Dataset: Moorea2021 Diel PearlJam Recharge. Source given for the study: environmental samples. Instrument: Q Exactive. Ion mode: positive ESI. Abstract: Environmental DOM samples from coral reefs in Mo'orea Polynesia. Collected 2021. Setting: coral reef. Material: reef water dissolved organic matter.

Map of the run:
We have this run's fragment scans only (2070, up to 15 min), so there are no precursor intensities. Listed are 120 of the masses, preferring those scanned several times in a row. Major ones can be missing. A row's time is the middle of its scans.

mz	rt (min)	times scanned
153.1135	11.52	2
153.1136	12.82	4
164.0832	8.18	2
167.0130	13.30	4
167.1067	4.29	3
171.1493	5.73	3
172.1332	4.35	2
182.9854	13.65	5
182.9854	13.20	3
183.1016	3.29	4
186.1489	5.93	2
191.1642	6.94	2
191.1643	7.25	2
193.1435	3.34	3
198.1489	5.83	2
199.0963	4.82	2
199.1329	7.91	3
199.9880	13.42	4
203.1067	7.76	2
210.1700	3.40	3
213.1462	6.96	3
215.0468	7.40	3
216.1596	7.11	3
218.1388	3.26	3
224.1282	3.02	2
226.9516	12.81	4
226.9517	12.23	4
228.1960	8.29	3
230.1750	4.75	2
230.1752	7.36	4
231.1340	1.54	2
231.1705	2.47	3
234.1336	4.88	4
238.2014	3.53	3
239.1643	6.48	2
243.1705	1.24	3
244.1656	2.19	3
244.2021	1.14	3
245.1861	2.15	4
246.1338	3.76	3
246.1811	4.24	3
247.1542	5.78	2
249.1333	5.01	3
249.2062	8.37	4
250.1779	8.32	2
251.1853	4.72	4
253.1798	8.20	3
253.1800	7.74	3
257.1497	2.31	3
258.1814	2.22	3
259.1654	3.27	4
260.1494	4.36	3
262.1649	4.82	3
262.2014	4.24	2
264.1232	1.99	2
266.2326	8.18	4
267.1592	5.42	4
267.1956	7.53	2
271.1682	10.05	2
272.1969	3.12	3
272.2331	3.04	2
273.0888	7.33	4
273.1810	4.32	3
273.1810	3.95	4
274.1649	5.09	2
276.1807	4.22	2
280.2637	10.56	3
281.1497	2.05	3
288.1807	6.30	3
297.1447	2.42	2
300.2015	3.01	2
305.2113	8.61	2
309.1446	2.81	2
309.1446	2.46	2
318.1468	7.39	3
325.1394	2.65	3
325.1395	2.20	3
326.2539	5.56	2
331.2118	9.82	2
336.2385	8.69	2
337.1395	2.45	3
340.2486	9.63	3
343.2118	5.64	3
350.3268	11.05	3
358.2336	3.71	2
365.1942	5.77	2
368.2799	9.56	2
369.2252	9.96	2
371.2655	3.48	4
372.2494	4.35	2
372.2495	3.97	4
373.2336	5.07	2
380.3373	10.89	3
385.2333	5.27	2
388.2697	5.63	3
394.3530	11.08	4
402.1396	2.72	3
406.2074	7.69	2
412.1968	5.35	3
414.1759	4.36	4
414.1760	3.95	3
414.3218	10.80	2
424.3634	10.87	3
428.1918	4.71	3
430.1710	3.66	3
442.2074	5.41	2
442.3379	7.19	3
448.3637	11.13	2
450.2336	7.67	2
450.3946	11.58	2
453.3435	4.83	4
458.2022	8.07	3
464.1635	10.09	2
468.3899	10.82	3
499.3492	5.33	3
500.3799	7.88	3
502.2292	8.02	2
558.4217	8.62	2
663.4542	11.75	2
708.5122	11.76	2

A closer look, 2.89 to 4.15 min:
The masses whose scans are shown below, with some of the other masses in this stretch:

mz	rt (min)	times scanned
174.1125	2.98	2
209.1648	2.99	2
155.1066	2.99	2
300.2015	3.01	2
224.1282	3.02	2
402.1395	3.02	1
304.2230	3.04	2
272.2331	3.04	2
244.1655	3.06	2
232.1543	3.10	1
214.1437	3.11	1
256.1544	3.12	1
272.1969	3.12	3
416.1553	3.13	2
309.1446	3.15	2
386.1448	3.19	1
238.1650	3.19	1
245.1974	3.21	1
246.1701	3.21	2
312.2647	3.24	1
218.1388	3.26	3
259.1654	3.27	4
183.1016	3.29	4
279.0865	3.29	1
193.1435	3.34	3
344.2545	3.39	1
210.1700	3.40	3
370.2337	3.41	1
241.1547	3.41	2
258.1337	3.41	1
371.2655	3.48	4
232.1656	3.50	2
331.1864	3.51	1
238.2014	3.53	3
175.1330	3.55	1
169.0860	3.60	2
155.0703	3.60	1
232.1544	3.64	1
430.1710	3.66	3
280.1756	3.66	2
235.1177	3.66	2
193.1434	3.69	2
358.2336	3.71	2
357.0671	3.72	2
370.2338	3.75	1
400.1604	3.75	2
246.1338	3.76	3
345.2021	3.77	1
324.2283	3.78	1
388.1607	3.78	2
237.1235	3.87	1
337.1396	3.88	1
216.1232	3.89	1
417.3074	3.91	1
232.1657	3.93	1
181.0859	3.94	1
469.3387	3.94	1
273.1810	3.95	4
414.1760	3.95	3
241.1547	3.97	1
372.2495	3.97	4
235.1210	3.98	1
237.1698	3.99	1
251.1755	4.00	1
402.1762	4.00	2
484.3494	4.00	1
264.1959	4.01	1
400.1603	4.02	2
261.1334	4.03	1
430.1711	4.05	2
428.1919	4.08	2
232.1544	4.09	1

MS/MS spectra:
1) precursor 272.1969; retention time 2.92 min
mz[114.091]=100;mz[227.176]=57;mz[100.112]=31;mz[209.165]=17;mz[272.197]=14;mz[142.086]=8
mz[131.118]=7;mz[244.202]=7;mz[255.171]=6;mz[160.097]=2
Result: The ion is C13H26N3O3+. Likely class: Carboxylic acids and derivatives.
Chance of each structure for C13H25N3O3 [M+H]+: NC(=O)CCCCCNC(=O)CCCCCNC=O (in silico), p=0.10; something else, p=0.90
Peaks: 100.112 C6H14N+; 114.091 C6H12NO+; 131.118 C6H15N2O+; 142.086 C7H12NO2+; 209.165 C12H21N2O+ (loss of CH5NO2); 227.176 C12H23N2O2+ (loss of CH3NO); 244.202 C12H26N3O2+ (loss of CO); 255.171 C13H23N2O3+ (loss of NH3); 272.197 precursor

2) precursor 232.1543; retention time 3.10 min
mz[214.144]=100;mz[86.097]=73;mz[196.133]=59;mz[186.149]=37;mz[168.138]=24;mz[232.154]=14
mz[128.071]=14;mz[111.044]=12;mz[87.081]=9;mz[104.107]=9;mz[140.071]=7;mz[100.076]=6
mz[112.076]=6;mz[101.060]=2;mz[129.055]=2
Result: The ion is C11H22NO4+.
Peaks: 86.097 C5H12N+; 87.081 C5H11O+; 100.076 C5H10NO+; 104.107 C5H14NO+; 111.044 C6H7O2+; 112.076 C6H10NO+; 128.071 C6H10NO2+; 168.138 C10H18NO+ (loss of CH2O2 + H2O); 186.149 C10H20NO2+ (loss of CH2O2); 196.133 C11H18NO2+ (loss of 2 H2O); 214.144 C11H20NO3+ (loss of H2O); 232.154 precursor

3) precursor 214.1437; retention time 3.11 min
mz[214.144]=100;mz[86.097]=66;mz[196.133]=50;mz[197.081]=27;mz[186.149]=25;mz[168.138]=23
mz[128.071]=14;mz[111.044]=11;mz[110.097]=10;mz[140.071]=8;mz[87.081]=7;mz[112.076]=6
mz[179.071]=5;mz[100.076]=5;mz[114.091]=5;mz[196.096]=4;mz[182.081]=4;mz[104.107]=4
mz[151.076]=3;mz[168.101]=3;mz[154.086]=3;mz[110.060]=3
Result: The ion is C11H20NO3+.
Peaks: 86.097 C5H12N+; 87.081 C5H11O+; 100.076 C5H10NO+; 104.107 C5H14NO+; 110.060 C6H8NO+; 110.097 C7H12N+; 111.044 C6H7O2+; 112.076 C6H10NO+; 114.091 C6H12NO+; 128.071 C6H10NO2+ (loss of C5H10O); 140.071 C7H10NO2+ (loss of C4H10O); 151.076 C9H11O2+; 154.086 C8H12NO2+ (loss of C3H8O); 168.101 C9H14NO2+ (loss of C2H6O); 168.138 C10H18NO+ (loss of CH2O2); 186.149 C10H20NO2+ (loss of CO); 196.133 C11H18NO2+ (loss of H2O); 214.144 precursor

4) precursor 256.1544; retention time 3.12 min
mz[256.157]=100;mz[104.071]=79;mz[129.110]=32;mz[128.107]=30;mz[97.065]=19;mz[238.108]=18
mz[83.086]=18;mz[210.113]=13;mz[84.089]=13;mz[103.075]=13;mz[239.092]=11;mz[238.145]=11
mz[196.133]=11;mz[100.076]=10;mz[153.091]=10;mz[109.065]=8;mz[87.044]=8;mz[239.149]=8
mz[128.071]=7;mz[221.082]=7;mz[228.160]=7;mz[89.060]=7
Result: Losses from the precursor: H2O to 238.145, C2H6O to 210.113, C2H4O2 to 196.133. By mass alone: 153.091 C9H13O2+, 128.107 C7H14NO+, 128.071 C6H10NO2+, 109.065 C7H9O+, 104.071 C4H10NO2+, 103.075 C5H11O2+, 100.076 C5H10NO+, 97.065 C6H9O+, 89.060 C4H9O2+, 87.044 C4H7O2+, 83.086 C6H11+.

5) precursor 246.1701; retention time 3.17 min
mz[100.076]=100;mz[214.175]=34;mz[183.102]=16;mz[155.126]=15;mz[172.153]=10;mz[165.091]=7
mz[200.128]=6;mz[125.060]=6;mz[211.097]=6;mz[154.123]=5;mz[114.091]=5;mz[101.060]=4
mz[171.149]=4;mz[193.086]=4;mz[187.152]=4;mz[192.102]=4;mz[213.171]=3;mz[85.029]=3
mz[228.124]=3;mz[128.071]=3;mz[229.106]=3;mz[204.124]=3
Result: The ion is C12H24NO4+.
Peaks: 100.076 C5H10NO+; 101.060 C5H9O2+; 114.091 C6H12NO+; 125.060 C7H9O2+; 154.123 C9H16NO+ (loss of C3H8O3); 165.091 C10H13O2+; 183.102 C10H15O3+; 200.128 C10H18NO3+ (loss of C2H6O)

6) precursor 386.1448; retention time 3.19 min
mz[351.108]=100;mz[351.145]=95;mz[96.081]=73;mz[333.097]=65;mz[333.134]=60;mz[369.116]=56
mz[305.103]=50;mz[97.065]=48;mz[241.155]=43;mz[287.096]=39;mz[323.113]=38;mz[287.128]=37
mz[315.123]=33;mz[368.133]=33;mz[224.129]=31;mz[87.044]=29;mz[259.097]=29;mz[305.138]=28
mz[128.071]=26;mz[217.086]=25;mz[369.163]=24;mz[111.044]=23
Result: The ion is C17H24NO9+.
Peaks: 87.044 C4H7O2+; 97.065 C6H9O+; 111.044 C6H7O2+; 217.086 C13H13O3+; 224.129 C12H18NO3+; 259.097 C15H15O4+; 305.103 C16H17O6+; 323.113 C16H19O7+ (loss of CH5NO2); 333.097 C17H17O7+ (loss of 2 H2O + NH3); 351.108 C17H19O8+ (loss of H2O + NH3)

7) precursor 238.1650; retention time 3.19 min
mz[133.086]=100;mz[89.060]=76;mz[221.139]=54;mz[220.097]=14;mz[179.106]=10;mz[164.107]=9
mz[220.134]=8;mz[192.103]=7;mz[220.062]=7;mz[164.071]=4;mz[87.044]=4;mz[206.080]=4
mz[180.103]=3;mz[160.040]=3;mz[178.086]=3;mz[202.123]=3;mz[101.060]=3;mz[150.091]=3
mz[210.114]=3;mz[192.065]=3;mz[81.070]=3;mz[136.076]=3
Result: [M+NH4]+ of C10H20O5, probably 15-Crown-5, C1COCCOCCOCCOCCO1. Likely class: Organooxygen compounds.
Chance of each structure for C10H20O5 [M+NH4]+: 15-Crown-5, C1COCCOCCOCCOCCO1, p=0.70; something else, p=0.30
Peaks: 89.060 C4H9O2+; 133.086 C6H13O3+; 221.139 C10H21O5+ (loss of NH3)

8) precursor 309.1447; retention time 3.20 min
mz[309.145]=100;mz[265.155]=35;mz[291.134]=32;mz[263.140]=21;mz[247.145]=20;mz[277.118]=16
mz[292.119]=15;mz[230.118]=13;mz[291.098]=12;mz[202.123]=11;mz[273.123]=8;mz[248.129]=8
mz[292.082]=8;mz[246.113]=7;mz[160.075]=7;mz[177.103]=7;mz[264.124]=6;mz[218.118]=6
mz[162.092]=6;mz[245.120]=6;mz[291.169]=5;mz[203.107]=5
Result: The ion is C15H21N2O5+.
Peaks: 160.075 C10H10NO+; 162.092 C10H12NO+; 177.103 C10H13N2O+; 202.123 C13H16NO+; 203.107 C13H15O2+; 218.118 C13H16NO2+ (loss of C2H5NO3); 230.118 C14H16NO2+ (loss of CH5NO3); 246.113 C14H16NO3+ (loss of CH5NO2); 247.145 C14H19N2O2+ (loss of CH2O3); 248.129 C14H18NO3+ (loss of CH3NO2); 263.140 C14H19N2O3+ (loss of CH2O2); 265.155 C14H21N2O3+ (loss of CO2); 273.123 C15H17N2O3+ (loss of 2 H2O); 277.118 C14H17N2O4+ (loss of CH4O); 291.134 C15H19N2O4+ (loss of H2O); 292.119 C15H18NO5+ (loss of NH3); 309.145 precursor

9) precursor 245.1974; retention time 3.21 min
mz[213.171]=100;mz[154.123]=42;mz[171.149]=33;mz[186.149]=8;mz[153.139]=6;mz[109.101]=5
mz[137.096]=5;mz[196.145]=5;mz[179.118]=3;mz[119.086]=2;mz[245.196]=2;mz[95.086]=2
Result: Losses from the precursor: CH4O to 213.171. By mass alone: 171.149 C9H19N2O+, 154.123 C9H16NO+, 153.139 C9H17N2+, 109.101 C8H13+. Tentative formulas, best first: C11H25N4O2+, score 0.36.

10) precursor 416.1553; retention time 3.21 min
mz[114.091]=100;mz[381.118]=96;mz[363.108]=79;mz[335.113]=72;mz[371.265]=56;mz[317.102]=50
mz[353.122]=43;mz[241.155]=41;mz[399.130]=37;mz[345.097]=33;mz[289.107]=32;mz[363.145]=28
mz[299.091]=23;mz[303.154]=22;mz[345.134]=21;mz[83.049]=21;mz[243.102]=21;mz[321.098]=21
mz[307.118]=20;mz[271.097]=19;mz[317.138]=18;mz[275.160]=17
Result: The ion is C18H26NO10+.
Peaks: 83.049 C5H7O+; 243.102 C15H15O3+; 271.097 C16H15O4+; 289.107 C16H17O5+; 299.091 C17H15O5+; 307.118 C16H19O6+; 317.102 C17H17O6+; 321.098 C16H17O7+; 335.113 C17H19O7+; 345.097 C18H17O7+; 363.108 C18H19O8+ (loss of 2 H2O + NH3); 381.118 C18H21O9+ (loss of H2O + NH3); 399.130 C18H23O10+ (loss of NH3)

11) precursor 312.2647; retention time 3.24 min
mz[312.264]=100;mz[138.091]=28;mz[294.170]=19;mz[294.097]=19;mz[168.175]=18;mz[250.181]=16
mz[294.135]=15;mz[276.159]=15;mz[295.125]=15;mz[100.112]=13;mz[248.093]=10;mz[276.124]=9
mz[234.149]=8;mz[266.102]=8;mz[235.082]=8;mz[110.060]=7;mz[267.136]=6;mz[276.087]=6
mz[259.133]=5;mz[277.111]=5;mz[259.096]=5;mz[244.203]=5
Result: Losses from the precursor: C5H8 to 244.203. By mass alone: 168.175 C11H22N+, 138.091 C8H12NO+, 110.060 C6H8NO+, 100.112 C6H14N+.

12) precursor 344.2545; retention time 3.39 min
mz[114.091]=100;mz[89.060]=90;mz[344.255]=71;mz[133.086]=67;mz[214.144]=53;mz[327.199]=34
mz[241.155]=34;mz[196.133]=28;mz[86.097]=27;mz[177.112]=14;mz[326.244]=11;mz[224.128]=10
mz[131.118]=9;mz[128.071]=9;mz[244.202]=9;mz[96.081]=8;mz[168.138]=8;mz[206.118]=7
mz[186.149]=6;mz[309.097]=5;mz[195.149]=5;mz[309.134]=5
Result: Ion C17H34N3O4+, likely [M+H]+ of C17H33N3O4; structure open. Likely class: Fatty Acyls.
Peaks: 86.097 C5H12N+; 96.081 C6H10N+; 114.091 C6H12NO+; 128.071 C6H10NO2+; 131.118 C6H15N2O+; 168.138 C10H18NO+; 186.149 C10H20NO2+; 195.149 C11H19N2O+; 196.133 C11H18NO2+; 214.144 C11H20NO3+; 241.155 C12H21N2O3+; 244.202 C12H26N3O2+; 326.244 C17H32N3O3+ (loss of H2O); 344.255 precursor

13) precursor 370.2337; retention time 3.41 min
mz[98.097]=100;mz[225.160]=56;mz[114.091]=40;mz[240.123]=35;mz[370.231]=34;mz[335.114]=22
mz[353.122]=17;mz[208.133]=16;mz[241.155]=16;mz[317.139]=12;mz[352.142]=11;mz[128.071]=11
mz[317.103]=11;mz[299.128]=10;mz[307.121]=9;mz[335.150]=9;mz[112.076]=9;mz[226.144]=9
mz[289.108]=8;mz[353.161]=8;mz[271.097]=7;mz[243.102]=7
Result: Tentative composition C18H32N3O5+.
Peaks: 98.097 C6H12N+; 112.076 C6H10NO+; 114.091 C6H12NO+; 128.071 C6H10NO2+; 208.133 C12H18NO2+; 225.160 C12H21N2O2+; 226.144 C12H20NO3+; 240.123 C12H18NO4+; 241.155 C12H21N2O3+; 370.231 precursor

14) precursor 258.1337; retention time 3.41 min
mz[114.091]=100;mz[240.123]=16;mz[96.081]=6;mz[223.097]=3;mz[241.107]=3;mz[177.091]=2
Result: The ion is C12H20NO5+.
Peaks: 96.081 C6H10N+; 114.091 C6H12NO+; 240.123 C12H18NO4+ (loss of H2O)

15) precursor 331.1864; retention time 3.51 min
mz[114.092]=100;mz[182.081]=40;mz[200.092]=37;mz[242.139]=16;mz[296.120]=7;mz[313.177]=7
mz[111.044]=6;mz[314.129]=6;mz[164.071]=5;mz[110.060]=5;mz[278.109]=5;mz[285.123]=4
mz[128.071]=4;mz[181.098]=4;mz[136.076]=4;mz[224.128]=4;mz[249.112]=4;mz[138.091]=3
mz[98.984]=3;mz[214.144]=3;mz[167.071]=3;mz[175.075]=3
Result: Tentatively O=C(O)CCCNC(=O)CCCCCC(=O)NCCCC(=O)O or a related isomer (C15H26N2O6, [M+H]+). Likely class: Carboxylic acids and derivatives.
Peaks: 110.060 C6H8NO+; 111.044 C6H7O2+; 114.092 C6H12NO+; 128.071 C6H10NO2+; 164.071 C9H10NO2+; 181.098 C9H13N2O2+; 182.081 C9H12NO3+; 200.092 C9H14NO4+; 242.139 C12H20NO4+ (loss of C3H7NO2); 313.177 C15H25N2O5+ (loss of H2O)

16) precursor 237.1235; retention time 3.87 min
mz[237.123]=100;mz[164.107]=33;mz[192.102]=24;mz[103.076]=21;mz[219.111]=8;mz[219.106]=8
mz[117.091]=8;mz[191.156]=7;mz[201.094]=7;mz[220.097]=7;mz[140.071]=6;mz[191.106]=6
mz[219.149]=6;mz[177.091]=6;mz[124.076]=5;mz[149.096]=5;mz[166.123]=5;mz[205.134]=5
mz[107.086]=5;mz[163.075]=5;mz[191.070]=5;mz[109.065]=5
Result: The ion is C12H17N2O3+.
Peaks: 103.076 C5H11O2+; 107.086 C8H11+; 109.065 C7H9O+; 117.091 C6H13O2+; 124.076 C7H10NO+; 140.071 C7H10NO2+ (loss of C5H7NO); 149.096 C10H13O+ (loss of C2H4N2O2); 163.075 C10H11O2+ (loss of C2H6N2O); 164.107 C10H14NO+ (loss of C2H3NO2); 166.123 C10H16NO+ (loss of C2HNO2); 177.091 C11H13O2+ (loss of CH4N2O); 191.070 C11H11O3+ (loss of CH6N2); 192.102 C11H14NO2+ (loss of CH3NO); 220.097 C12H14NO3+ (loss of NH3); 237.123 precursor

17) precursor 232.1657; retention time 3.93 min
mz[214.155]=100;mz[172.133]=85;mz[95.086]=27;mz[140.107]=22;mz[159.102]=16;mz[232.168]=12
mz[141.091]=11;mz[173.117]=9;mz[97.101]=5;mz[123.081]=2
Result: Tentative composition C10H22N3O3+. The call may need more than this one scan.
Peaks: 95.086 C7H11+; 97.101 C7H13+; 140.107 C8H14NO+ (loss of C2H8N2O2); 141.091 C8H13O2+ (loss of C2H9N3O); 159.102 C8H15O3+ (loss of C2H7N3); 172.133 C9H18NO2+ (loss of CH4N2O); 173.117 C9H17O3+ (loss of CH5N3); 214.155 C10H20N3O2+ (loss of H2O); 232.168 precursor

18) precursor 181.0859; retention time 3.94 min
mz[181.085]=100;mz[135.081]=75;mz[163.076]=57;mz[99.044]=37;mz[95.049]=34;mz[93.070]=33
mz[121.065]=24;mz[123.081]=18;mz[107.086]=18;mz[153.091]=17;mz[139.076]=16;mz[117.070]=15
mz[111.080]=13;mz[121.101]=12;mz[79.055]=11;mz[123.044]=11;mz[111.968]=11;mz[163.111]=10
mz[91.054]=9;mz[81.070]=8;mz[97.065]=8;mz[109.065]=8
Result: The ion is C10H13O3+. May be an in-source fragment.
Peaks: 79.055 C6H7+; 81.070 C6H9+; 91.054 C7H7+ (loss of C3H6O3); 93.070 C7H9+ (loss of C3H4O3); 95.049 C6H7O+ (loss of C4H6O2); 97.065 C6H9O+ (loss of C4H4O2); 99.044 C5H7O2+ (loss of C5H6O); 107.086 C8H11+ (loss of C2H2O3); 109.065 C7H9O+ (loss of C3H4O2); 111.080 C7H11O+ (loss of C3H2O2); 117.070 C9H9+ (loss of CH2O2 + H2O); 121.065 C8H9O+ (loss of C2H4O2); 123.044 C7H7O2+ (loss of C3H6O); 123.081 C8H11O+ (loss of C2H2O2); 135.081 C9H11O+ (loss of CH2O2); 139.076 C8H11O2+ (loss of C2H2O); 153.091 C9H13O2+ (loss of CO); 163.076 C10H11O2+ (loss of H2O); 181.085 precursor

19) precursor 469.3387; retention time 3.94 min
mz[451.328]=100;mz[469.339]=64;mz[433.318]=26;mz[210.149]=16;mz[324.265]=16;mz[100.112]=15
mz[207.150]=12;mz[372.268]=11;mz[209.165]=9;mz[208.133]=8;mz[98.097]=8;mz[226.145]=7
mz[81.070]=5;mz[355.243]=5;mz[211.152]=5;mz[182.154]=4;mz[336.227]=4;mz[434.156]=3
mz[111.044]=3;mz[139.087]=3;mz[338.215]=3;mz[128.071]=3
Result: Ion C24H45N4O5+, likely [M+H]+ of C24H44N4O5; structure open. Likely class: Lactams.
Peaks: 81.070 C6H9+; 98.097 C6H12N+; 100.112 C6H14N+; 207.150 C12H19N2O+; 208.133 C12H18NO2+; 209.165 C12H21N2O+; 210.149 C12H20NO2+; 324.265 C18H34N3O2+; 433.318 C24H41N4O3+ (loss of 2 H2O); 451.328 C24H43N4O4+ (loss of H2O); 469.339 precursor

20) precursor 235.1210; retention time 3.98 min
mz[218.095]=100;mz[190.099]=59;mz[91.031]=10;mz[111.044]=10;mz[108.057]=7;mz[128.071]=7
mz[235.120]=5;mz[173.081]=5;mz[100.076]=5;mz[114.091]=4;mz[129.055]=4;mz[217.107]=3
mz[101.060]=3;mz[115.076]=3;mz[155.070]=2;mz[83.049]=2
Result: Ion C10H20ClN2O2+, likely [M+H]+ of C10H19ClN2O2; structure open. Likely class: Fatty Acyls.
Chance of each structure for C10H19ClN2O2 [M+H]+: NC(=O)CCCCC(=O)NCCCCCl (in silico), p=0.14; something else, p=0.86
Peaks: 91.031 C4H8Cl+; 100.076 C5H10NO+; 108.057 C4H11ClN+; 111.044 C6H7O2+; 114.091 C6H12NO+; 128.071 C6H10NO2+; 190.099 C9H17ClNO+ (loss of CH3NO); 218.095 C10H17ClNO2+ (loss of NH3); 235.120 precursor

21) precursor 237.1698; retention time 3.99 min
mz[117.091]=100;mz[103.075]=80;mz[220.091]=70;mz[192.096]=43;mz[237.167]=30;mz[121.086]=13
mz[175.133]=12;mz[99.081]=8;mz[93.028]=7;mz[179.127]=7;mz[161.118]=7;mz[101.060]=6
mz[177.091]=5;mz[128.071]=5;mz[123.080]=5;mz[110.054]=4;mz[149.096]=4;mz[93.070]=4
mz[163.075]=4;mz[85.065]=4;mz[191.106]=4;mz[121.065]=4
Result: Ion C11H25O5+, likely [M+H]+ of C11H24O5; structure open. Likely class: Organooxygen compounds.
Peaks: 85.065 C5H9O+; 93.070 C7H9+; 99.081 C6H11O+; 101.060 C5H9O2+; 103.075 C5H11O2+; 117.091 C6H13O2+; 121.086 C5H13O3+; 123.080 C8H11O+; 149.096 C10H13O+; 161.118 C8H17O3+ (loss of C3H8O2); 175.133 C9H19O3+ (loss of C2H6O2); 179.127 C8H19O4+ (loss of C3H6O); 237.167 precursor

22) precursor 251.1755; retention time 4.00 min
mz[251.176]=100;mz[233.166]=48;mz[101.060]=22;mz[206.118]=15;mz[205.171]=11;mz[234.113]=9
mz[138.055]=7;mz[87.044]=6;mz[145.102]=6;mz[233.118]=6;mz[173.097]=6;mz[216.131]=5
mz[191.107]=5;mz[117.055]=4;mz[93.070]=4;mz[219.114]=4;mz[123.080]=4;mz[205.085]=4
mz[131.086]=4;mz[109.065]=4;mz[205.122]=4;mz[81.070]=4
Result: The ion is C14H23N2O2+.
Peaks: 81.070 C6H9+; 87.044 C4H7O2+; 93.070 C7H9+; 101.060 C5H9O2+; 109.065 C7H9O+; 123.080 C8H11O+; 131.086 C10H11+; 138.055 C7H8NO2+; 145.102 C11H13+; 173.097 C12H13O+; 191.107 C12H15O2+ (loss of C2H8N2); 205.122 C13H17O2+ (loss of CH6N2); 205.171 C13H21N2+ (loss of CH2O2); 206.118 C12H16NO2+ (loss of C2H7N); 233.166 C14H21N2O+ (loss of H2O); 251.176 precursor

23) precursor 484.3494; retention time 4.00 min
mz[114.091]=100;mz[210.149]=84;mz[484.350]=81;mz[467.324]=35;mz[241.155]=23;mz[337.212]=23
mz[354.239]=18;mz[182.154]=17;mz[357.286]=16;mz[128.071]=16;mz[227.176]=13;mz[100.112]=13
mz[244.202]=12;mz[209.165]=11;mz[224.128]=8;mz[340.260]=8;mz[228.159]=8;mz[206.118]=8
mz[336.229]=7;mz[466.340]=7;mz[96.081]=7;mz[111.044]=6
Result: Ion C24H46N5O5+, likely [M+H]+ of C24H45N5O5; structure open.
Peaks: 96.081 C6H10N+; 100.112 C6H14N+; 111.044 C6H7O2+; 114.091 C6H12NO+; 128.071 C6H10NO2+; 182.154 C11H20NO+; 206.118 C12H16NO2+; 209.165 C12H21N2O+; 210.149 C12H20NO2+; 224.128 C12H18NO3+; 227.176 C12H23N2O2+; 228.159 C12H22NO3+; 241.155 C12H21N2O3+; 244.202 C12H26N3O2+; 336.229 C18H30N3O3+; 337.212 C18H29N2O4+; 340.260 C18H34N3O3+; 354.239 C18H32N3O4+; 357.286 C18H37N4O3+; 466.340 C24H44N5O4+ (loss of H2O); 467.324 C24H43N4O5+ (loss of NH3); 484.350 precursor

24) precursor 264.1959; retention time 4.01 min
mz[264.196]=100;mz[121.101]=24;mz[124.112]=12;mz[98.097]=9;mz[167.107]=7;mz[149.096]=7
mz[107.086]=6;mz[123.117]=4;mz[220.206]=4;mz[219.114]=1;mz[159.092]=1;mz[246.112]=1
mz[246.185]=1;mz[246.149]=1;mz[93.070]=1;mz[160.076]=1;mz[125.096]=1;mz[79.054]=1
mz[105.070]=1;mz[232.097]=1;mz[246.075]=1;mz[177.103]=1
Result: The ion is C16H26NO2+.
Peaks: 98.097 C6H12N+; 107.086 C8H11+; 121.101 C9H13+; 123.117 C9H15+; 124.112 C8H14N+; 149.096 C10H13O+; 167.107 C10H15O2+ (loss of C6H11N); 220.206 C15H26N+ (loss of CO2); 246.185 C16H24NO+ (loss of H2O); 264.196 precursor

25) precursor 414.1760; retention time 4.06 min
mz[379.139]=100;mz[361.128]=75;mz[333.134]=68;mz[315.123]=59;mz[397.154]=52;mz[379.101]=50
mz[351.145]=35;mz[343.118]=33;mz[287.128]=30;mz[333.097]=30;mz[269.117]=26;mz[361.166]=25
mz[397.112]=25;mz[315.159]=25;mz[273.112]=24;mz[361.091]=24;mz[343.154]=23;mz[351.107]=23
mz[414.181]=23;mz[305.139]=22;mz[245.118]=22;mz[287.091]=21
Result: Ion C19H28NO9+, likely [M+NH4]+ of C19H24O9; structure open.
Peaks: 245.118 C15H17O3+; 269.117 C17H17O3+; 273.112 C16H17O4+; 287.091 C16H15O5+; 287.128 C17H19O4+; 305.139 C17H21O5+; 315.123 C18H19O5+; 333.097 C17H17O7+; 333.134 C18H21O6+; 343.118 C19H19O6+; 351.107 C17H19O8+; 351.145 C18H23O7+ (loss of CH5NO2); 361.128 C19H21O7+ (loss of 2 H2O + NH3); 379.139 C19H23O8+ (loss of H2O + NH3)

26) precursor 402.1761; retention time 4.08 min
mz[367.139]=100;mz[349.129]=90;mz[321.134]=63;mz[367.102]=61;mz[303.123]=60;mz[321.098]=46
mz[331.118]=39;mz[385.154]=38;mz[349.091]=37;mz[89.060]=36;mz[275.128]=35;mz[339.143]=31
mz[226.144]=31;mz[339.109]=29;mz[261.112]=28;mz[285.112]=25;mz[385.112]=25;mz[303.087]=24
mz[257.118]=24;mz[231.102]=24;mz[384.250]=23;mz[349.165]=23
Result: The ion is C18H28NO9+.
Peaks: 89.060 C4H9O2+; 226.144 C12H20NO3+; 257.118 C16H17O3+; 261.112 C15H17O4+; 275.128 C16H19O4+; 285.112 C17H17O4+; 303.087 C16H15O6+; 303.123 C17H19O5+; 321.098 C16H17O7+; 321.134 C17H21O6+; 331.118 C18H19O6+; 349.129 C18H21O7+ (loss of 2 H2O + NH3); 367.139 C18H23O8+ (loss of H2O + NH3)

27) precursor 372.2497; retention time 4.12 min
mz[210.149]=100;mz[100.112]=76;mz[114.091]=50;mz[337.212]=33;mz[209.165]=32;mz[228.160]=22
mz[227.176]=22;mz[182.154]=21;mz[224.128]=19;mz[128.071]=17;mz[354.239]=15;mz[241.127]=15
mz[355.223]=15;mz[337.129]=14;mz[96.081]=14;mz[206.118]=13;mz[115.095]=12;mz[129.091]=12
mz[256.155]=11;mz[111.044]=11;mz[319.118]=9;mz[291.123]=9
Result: Ion C18H34N3O5+, likely [M+H]+ of C18H33N3O5; structure open.
Peaks: 96.081 C6H10N+; 100.112 C6H14N+; 111.044 C6H7O2+; 114.091 C6H12NO+; 128.071 C6H10NO2+; 129.091 C7H13O2+; 182.154 C11H20NO+; 209.165 C12H21N2O+; 210.149 C12H20NO2+; 224.128 C12H18NO3+; 227.176 C12H23N2O2+; 228.160 C12H22NO3+; 256.155 C13H22NO4+; 337.212 C18H29N2O4+ (loss of H2O + NH3); 354.239 C18H32N3O4+ (loss of H2O); 355.223 C18H31N2O5+ (loss of NH3)

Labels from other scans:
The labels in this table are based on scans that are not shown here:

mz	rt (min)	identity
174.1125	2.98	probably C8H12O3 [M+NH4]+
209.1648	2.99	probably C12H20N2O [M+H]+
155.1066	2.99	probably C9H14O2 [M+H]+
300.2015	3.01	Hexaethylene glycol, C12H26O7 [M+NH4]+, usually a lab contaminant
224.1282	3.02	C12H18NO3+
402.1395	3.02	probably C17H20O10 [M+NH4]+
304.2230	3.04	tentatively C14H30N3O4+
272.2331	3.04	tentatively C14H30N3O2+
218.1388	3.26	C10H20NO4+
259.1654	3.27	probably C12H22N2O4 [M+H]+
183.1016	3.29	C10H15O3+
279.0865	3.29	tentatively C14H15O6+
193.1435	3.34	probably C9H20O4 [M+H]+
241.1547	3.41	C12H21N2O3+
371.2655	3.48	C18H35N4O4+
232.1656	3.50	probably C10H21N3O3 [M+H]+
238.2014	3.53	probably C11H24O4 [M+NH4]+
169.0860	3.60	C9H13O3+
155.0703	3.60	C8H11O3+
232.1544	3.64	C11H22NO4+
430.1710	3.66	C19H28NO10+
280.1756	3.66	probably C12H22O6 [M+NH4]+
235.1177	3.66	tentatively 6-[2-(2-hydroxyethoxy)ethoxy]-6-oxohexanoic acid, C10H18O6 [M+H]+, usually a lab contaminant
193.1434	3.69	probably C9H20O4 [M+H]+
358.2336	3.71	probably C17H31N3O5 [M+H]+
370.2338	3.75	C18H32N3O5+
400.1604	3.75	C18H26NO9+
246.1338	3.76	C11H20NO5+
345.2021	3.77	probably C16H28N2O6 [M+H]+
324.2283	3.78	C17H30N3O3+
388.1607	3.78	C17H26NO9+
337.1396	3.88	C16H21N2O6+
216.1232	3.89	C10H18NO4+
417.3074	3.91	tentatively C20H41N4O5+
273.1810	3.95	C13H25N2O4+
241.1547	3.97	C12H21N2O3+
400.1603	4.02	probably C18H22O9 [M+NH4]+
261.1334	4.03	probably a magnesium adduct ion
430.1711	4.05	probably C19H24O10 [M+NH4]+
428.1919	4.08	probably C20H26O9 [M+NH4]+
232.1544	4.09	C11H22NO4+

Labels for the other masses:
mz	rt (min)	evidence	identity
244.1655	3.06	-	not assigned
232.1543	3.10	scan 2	C11H22NO4+
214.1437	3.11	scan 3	C11H20NO3+
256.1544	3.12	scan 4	not assigned
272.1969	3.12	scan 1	C13H26N3O3+
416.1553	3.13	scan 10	C18H26NO10+
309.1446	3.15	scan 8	C15H21N2O5+
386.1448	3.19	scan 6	C17H24NO9+
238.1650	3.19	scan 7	likely 15-Crown-5, C10H20O5 [M+NH4]+, usually a lab contaminant
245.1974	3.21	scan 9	not assigned
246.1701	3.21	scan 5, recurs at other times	C12H24NO4+ (perhaps background, or a peak's tail)
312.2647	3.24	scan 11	not assigned
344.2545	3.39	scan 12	probably C17H33N3O4 [M+H]+
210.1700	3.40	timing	probably [M+NH4]+ of the molecule that gives 193.1435 (C9H20O4)
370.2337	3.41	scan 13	tentatively C18H32N3O5+
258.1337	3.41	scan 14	C12H20NO5+
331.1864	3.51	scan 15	tentatively O=C(O)CCCNC(=O)CCCCCC(=O)NCCCC(=O)O or an isomer, C15H26N2O6 [M+H]+
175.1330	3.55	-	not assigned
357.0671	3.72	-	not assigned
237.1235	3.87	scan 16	C12H17N2O3+
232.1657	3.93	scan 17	tentatively C10H22N3O3+
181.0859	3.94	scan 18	C10H13O3+
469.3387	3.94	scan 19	probably C24H44N4O5 [M+H]+
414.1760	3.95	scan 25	probably C19H24O9 [M+NH4]+
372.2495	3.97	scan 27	probably C18H33N3O5 [M+H]+
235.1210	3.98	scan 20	probably C10H19ClN2O2 [M+H]+
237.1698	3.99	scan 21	probably C11H24O5 [M+H]+
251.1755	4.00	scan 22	C14H23N2O2+
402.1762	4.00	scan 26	C18H28NO9+
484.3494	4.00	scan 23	probably C24H45N5O5 [M+H]+
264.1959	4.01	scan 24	C16H26NO2+

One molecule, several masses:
- At 3.34 min, 2 masses probably come from one molecule, C9H20O4: 193.1435 [M+H]+ and 210.1700 [M+NH4]+.